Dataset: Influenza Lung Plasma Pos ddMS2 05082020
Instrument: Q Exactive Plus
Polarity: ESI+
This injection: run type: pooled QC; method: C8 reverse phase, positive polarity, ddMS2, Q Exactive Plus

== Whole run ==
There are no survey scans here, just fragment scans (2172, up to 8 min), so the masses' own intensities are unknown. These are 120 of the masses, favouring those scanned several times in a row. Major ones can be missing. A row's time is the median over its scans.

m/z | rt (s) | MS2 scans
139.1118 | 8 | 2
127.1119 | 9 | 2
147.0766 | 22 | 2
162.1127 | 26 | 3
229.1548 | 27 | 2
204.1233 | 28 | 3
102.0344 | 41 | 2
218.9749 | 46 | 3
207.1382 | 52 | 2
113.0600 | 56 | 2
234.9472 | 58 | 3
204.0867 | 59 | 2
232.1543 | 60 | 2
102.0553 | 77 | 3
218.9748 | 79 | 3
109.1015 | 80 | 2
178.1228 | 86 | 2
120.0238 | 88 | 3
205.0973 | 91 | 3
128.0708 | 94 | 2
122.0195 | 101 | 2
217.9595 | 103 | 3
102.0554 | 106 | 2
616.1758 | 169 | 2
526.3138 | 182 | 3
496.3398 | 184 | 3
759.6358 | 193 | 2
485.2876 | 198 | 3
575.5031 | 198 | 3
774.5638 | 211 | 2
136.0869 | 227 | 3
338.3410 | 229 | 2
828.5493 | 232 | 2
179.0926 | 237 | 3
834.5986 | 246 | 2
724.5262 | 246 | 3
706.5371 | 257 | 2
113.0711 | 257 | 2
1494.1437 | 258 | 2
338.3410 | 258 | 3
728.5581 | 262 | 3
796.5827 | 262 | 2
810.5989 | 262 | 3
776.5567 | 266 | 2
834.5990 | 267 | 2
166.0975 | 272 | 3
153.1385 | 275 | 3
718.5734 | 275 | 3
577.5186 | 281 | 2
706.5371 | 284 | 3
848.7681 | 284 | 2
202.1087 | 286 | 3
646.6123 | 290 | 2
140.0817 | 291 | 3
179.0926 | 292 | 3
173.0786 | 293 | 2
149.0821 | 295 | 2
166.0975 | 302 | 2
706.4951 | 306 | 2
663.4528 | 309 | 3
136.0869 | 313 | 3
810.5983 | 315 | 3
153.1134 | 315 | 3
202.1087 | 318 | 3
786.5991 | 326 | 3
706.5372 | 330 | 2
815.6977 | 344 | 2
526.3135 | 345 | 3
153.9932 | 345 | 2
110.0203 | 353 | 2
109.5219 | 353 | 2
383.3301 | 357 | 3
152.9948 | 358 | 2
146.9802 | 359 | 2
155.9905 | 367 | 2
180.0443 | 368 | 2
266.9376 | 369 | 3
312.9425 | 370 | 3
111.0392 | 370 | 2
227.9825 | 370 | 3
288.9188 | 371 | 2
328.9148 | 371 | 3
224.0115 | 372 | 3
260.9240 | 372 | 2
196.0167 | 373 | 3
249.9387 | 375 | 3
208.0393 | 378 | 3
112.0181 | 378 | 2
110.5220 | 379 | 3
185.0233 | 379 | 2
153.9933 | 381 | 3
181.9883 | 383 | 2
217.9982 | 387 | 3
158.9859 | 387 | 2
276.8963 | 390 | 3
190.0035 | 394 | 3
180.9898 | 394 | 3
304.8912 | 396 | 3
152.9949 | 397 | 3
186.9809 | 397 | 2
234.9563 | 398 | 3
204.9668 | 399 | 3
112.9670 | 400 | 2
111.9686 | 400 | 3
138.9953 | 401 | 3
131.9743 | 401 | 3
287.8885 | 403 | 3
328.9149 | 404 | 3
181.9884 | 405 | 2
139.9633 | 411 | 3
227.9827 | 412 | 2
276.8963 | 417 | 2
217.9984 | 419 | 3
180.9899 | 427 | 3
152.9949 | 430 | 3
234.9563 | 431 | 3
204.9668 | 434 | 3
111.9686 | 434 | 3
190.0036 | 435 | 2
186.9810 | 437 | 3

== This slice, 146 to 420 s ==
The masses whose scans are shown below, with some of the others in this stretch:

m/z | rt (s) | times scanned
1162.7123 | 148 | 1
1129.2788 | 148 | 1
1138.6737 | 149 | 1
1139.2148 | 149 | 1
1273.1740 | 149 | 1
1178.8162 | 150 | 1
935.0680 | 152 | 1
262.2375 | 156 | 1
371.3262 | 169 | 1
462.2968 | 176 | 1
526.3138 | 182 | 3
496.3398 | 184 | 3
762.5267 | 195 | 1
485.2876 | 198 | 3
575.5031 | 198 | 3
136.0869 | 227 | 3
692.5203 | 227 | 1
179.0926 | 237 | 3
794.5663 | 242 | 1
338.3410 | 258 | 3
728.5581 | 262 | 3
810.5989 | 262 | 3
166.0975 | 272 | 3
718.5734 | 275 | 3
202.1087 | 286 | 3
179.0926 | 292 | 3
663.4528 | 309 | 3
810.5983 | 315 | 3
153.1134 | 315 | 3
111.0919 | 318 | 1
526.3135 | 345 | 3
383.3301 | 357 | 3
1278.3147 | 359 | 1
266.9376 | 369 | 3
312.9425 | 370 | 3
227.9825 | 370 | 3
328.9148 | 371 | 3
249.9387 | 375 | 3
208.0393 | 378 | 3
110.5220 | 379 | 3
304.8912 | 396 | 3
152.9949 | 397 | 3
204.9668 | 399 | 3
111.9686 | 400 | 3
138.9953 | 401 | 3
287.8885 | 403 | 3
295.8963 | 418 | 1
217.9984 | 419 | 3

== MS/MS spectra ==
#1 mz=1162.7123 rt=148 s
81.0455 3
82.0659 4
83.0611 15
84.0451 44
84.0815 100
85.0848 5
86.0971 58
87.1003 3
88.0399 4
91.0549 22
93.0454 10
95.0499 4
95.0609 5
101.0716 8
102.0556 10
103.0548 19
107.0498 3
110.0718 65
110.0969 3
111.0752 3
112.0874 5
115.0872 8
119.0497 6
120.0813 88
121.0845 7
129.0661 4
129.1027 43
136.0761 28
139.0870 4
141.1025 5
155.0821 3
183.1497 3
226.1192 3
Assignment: Fragments with one fitting formula: 120.0813 C8H10N+, 115.0872 C5H11N2O+, 110.0718 C5H8N3+, 103.0548 C8H7+, 102.0556 C4H8NO2+, 101.0716 C4H9N2O+, 93.0454 C5H5N2+, 91.0549 C7H7+, 86.0971 C5H12N+, 84.0815 C5H10N+, 84.0451 C4H6NO+, 83.0611 C4H7N2+. No formula scored well. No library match.

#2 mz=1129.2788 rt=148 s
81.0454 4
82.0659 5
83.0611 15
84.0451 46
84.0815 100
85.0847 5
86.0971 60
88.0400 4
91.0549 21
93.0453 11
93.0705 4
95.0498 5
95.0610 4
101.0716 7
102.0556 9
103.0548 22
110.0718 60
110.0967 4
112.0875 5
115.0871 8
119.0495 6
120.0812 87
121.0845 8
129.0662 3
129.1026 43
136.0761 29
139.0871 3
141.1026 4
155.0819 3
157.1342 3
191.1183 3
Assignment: Fragments with one fitting formula: 120.0812 C8H10N+, 115.0871 C5H11N2O+, 110.0718 C5H8N3+, 103.0548 C8H7+, 102.0556 C4H8NO2+, 101.0716 C4H9N2O+, 95.0498 C6H7O+, 93.0453 C5H5N2+, 91.0549 C7H7+, 86.0971 C5H12N+, 84.0815 C5H10N+, 84.0451 C4H6NO+, 83.0611 C4H7N2+. No formula scored well. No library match.

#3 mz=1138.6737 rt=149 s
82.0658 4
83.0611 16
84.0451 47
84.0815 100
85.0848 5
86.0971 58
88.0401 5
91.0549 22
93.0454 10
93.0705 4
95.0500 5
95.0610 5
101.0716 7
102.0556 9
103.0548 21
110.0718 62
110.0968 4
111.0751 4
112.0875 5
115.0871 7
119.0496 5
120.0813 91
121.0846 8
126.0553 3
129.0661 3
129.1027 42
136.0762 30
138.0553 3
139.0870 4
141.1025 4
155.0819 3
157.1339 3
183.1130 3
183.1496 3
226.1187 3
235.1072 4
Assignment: Fragments with one fitting formula: 136.0762 C8H10NO+, 120.0813 C8H10N+, 115.0871 C5H11N2O+, 112.0875 C5H10N3+, 110.0718 C5H8N3+, 103.0548 C8H7+, 102.0556 C4H8NO2+, 101.0716 C4H9N2O+, 93.0454 C5H5N2+, 91.0549 C7H7+, 88.0401 C3H6NO2+, 86.0971 C5H12N+, 84.0815 C5H10N+, 84.0451 C4H6NO+, 83.0611 C4H7N2+. No formula scored well. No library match.

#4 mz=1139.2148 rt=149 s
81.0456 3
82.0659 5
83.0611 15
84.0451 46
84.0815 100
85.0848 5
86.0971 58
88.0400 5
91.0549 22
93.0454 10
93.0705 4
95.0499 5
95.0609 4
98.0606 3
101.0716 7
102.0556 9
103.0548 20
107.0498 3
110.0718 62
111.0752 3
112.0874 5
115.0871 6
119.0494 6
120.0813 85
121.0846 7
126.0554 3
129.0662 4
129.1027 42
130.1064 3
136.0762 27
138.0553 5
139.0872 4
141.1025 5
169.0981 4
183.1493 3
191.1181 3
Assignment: Fragments with one fitting formula: 120.0813 C8H10N+, 115.0871 C5H11N2O+, 112.0874 C5H10N3+, 110.0718 C5H8N3+, 103.0548 C8H7+, 102.0556 C4H8NO2+, 101.0716 C4H9N2O+, 93.0454 C5H5N2+, 91.0549 C7H7+, 88.0400 C3H6NO2+, 86.0971 C5H12N+, 84.0815 C5H10N+, 84.0451 C4H6NO+, 83.0611 C4H7N2+. No formula scored well. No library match.

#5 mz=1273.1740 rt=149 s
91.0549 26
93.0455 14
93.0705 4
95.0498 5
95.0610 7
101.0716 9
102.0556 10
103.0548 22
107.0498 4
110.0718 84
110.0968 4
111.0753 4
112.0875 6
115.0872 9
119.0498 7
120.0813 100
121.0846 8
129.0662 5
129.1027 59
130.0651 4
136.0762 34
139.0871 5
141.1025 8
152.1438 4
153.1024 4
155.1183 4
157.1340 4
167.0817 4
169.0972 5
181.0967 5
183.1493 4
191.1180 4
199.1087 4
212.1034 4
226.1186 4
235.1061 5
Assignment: Fragments with one fitting formula: 136.0762 C8H10NO+, 120.0813 C8H10N+, 115.0872 C5H11N2O+, 112.0875 C5H10N3+, 110.0718 C5H8N3+, 103.0548 C8H7+, 102.0556 C4H8NO2+, 101.0716 C4H9N2O+, 95.0610 C5H7N2+, 93.0455 C5H5N2+, 91.0549 C7H7+. No formula scored well. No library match.

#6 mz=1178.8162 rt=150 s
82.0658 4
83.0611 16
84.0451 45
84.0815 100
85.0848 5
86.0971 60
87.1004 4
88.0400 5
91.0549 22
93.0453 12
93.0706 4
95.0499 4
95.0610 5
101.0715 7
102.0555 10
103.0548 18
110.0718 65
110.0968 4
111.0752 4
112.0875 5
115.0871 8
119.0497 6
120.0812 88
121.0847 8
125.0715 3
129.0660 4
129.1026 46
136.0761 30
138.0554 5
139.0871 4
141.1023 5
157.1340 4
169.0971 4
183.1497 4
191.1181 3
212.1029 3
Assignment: Fragments with one fitting formula: 120.0812 C8H10N+, 115.0871 C5H11N2O+, 110.0718 C5H8N3+, 103.0548 C8H7+, 102.0555 C4H8NO2+, 101.0715 C4H9N2O+, 95.0610 C5H7N2+, 93.0453 C5H5N2+, 91.0549 C7H7+, 86.0971 C5H12N+, 84.0815 C5H10N+, 84.0451 C4H6NO+, 83.0611 C4H7N2+. No formula scored well. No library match.

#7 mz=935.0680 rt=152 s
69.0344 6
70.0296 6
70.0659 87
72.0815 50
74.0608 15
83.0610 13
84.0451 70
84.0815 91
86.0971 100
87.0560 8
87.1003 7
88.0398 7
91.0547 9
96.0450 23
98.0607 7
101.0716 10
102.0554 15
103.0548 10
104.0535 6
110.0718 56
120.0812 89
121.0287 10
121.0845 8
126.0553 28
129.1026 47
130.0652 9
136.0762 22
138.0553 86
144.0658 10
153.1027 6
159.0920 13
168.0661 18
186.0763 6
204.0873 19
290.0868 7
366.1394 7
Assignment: Fragments with one fitting formula: 159.0920 C10H11N2+, 144.0658 C6H10NO3+, 130.0652 C9H8N+, 120.0812 C8H10N+, 110.0718 C5H8N3+, 103.0548 C8H7+, 102.0554 C4H8NO2+, 101.0716 C4H9N2O+, 98.0607 C5H8NO+, 96.0450 C5H6NO+, 91.0547 C7H7+, 88.0398 C3H6NO2+, 87.0560 C3H7N2O+, 86.0971 C5H12N+, 84.0815 C5H10N+, 84.0451 C4H6NO+, 83.0610 C4H7N2+, 74.0608 C3H8NO+, 72.0815 C4H10N+, 70.0659 C4H8N+, 70.0296 C3H4NO+, 69.0344 C4H5O+. No formula scored well. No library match.

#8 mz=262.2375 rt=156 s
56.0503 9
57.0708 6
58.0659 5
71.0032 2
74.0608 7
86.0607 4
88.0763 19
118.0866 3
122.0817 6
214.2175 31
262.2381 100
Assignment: Composition C14H32NO3+; not identified further. Estimated probability 0.98.
Assigned peaks:
  262.2381 C14H32NO3+ (precursor)
  214.2175 C13H28NO+
  122.0817 C4H12NO3+
  118.0866 C5H12NO2+
  88.0763 C4H10NO+
  86.0607 C4H8NO+
  74.0608 C3H8NO+
  58.0659 C3H8N+
  57.0708 C4H9+
  56.0503 C3H6N+

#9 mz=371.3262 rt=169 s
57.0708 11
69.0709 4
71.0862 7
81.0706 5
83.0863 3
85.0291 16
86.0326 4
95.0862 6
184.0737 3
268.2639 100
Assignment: C21H43N2O3, [M]+: Myristamidopropyl betaine or an isomer (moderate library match). CCCCCCCCCCCCCC(=O)NCCC[N+](C)(C)CC(=O)O The spectrum does not place double bonds or branches.
Assigned peaks:
  268.2639 C17H34NO+
  95.0862 C7H11+
  83.0863 C6H11+
  81.0706 C6H9+
  71.0862 C5H11+
  69.0709 C5H9+
  57.0708 C4H9+

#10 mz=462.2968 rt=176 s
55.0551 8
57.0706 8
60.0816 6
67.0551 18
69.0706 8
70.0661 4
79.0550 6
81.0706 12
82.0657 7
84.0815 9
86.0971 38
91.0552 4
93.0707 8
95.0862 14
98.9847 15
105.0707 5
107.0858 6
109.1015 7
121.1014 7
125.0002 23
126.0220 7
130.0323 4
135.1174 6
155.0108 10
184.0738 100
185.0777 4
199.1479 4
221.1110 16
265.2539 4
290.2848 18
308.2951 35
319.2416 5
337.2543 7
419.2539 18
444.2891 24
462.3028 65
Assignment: Tentative composition C23H45NO6P+. This ion alone may not settle the call. Estimated probability 0.82.
Assigned peaks:
  462.3028 C23H45NO6P+ (precursor)
  444.2891 C23H43NO5P+
  319.2416 C17H36O3P+
  308.2951 C20H38NO+
  290.2848 C20H36N+
  265.2539 C18H33O+
  184.0738 C5H15NO4P+
  155.0108 C3H8O5P+
  135.1174 C10H15+
  125.0002 C2H6O4P+
  121.1014 C9H13+
  109.1015 C8H13+
  107.0858 C8H11+
  105.0707 C8H9+
  98.9847 H4O4P+
  95.0862 C7H11+
  93.0707 C7H9+
  91.0552 C7H7+
  86.0971 C5H12N+
  84.0815 C5H10N+
  82.0657 C5H8N+
  81.0706 C6H9+
  79.0550 C6H7+
  69.0706 C5H9+
  67.0551 C5H7+
  60.0816 C3H10N+
  57.0706 C4H9+
  55.0551 C4H7+

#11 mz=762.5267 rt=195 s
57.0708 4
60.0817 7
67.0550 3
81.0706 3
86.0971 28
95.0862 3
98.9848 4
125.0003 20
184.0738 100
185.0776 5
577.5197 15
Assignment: Probably PS 34:1, C40H76NO10P, as [M+H]+. Estimated probability 0.89.
Assigned peaks:
  577.5197 C37H69O4+
  184.0738 C5H15NO4P+
  125.0003 C2H6O4P+
  86.0971 C5H12N+
  60.0817 C3H10N+

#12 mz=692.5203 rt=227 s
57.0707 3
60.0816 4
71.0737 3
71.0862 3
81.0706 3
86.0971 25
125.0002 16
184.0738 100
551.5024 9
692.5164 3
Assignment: Composition C37H75NO8P+; not identified further. Estimated probability 1.00.
Assigned peaks:
  184.0738 C5H15NO4P+
  125.0002 C2H6O4P+
  86.0971 C5H12N+
  60.0816 C3H10N+

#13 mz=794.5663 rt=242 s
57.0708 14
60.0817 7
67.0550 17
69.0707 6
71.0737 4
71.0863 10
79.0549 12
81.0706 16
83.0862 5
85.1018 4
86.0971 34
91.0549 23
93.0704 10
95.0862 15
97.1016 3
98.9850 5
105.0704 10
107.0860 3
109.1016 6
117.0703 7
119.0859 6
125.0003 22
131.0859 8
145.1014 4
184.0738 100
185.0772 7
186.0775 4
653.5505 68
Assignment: Composition C45H81NO8P+; not identified further. Estimated probability 1.00.
Assigned peaks:
  184.0738 C5H15NO4P+
  131.0859 C10H11+
  125.0003 C2H6O4P+
  119.0859 C9H11+
  117.0703 C9H9+
  109.1016 C8H13+
  105.0704 C8H9+
  98.9850 H4O4P+
  95.0862 C7H11+
  93.0704 C7H9+
  91.0549 C7H7+
  86.0971 C5H12N+
  85.1018 C6H13+
  83.0862 C6H11+
  81.0706 C6H9+
  79.0549 C6H7+
  71.0863 C5H11+
  69.0707 C5H9+
  67.0550 C5H7+
  60.0817 C3H10N+
  57.0708 C4H9+

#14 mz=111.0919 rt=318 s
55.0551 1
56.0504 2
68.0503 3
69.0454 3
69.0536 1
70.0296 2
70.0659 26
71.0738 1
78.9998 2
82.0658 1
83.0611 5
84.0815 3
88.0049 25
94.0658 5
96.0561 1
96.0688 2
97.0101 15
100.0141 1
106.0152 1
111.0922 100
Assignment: Composition C6H11N2+; not identified further. Estimated probability 1.00.
Assigned peaks:
  111.0922 C6H11N2+ (precursor)
  94.0658 C6H8N+
  84.0815 C5H10N+
  83.0611 C4H7N2+
  82.0658 C5H8N+
  70.0659 C4H8N+
  69.0454 C3H5N2+
  68.0503 C4H6N+
  56.0504 C3H6N+
  55.0551 C4H7+

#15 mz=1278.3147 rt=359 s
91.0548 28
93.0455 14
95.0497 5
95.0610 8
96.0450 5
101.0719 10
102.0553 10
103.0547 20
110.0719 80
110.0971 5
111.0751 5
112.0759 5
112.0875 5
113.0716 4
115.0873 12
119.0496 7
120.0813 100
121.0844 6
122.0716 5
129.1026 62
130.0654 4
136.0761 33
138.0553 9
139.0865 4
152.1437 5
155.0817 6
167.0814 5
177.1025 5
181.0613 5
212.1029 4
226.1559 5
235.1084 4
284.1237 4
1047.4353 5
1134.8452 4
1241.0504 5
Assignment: Fragments with one fitting formula: 120.0813 C8H10N+, 115.0873 C5H11N2O+, 112.0875 C5H10N3+, 110.0719 C5H8N3+, 103.0547 C8H7+, 102.0553 C4H8NO2+, 101.0719 C4H9N2O+, 96.0450 C5H6NO+, 95.0610 C5H7N2+, 93.0455 C5H5N2+, 91.0548 C7H7+. No formula scored well. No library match.

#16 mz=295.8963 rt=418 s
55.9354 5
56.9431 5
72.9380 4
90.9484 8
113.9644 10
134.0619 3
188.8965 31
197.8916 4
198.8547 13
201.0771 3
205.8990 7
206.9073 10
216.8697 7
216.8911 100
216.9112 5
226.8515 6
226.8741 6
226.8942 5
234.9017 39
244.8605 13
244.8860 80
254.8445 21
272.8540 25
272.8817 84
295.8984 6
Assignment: Likely inorganic or metal-containing ion. Estimated probability 0.80.

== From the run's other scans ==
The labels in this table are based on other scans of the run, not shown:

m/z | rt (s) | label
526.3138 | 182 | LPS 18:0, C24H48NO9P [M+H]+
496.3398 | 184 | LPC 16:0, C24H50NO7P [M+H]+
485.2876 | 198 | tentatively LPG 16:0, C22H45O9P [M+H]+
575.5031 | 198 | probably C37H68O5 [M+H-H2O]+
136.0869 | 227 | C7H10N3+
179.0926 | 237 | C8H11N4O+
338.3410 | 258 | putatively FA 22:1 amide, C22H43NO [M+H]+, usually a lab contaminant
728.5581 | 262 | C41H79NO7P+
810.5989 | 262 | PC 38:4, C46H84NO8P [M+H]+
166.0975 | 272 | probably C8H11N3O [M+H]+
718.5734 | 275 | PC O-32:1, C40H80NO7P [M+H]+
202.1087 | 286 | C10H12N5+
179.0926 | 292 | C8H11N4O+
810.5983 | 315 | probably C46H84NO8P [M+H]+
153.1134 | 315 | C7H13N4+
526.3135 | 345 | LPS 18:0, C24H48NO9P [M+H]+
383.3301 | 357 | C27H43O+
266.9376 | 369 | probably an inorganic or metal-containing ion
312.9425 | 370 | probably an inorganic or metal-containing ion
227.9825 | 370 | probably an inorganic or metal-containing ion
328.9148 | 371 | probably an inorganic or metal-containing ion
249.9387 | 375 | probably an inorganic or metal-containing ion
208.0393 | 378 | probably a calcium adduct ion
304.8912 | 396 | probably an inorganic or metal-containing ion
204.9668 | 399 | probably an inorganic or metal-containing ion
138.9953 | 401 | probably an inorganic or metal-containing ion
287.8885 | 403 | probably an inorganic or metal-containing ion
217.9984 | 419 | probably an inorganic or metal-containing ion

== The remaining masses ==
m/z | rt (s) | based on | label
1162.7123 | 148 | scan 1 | unknown
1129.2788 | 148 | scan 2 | unknown
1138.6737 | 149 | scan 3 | unknown
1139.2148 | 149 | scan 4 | unknown
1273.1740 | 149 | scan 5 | unknown
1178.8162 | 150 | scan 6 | unknown
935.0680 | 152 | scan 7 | unknown
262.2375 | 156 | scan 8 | C14H32NO3+
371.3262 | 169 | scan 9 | tentatively Myristamidopropyl betaine or an isomer, C21H43N2O3 [M]+, usually a lab contaminant
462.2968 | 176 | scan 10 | tentatively C23H45NO6P+
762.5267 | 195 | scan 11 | likely PS 34:1, C40H76NO10P [M+H]+
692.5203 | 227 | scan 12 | C37H75NO8P+
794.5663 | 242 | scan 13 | C45H81NO8P+
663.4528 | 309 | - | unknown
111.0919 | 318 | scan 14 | C6H11N2+
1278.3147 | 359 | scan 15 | unknown
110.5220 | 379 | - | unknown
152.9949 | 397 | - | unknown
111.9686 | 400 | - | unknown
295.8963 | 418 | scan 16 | probably an inorganic or metal-containing ion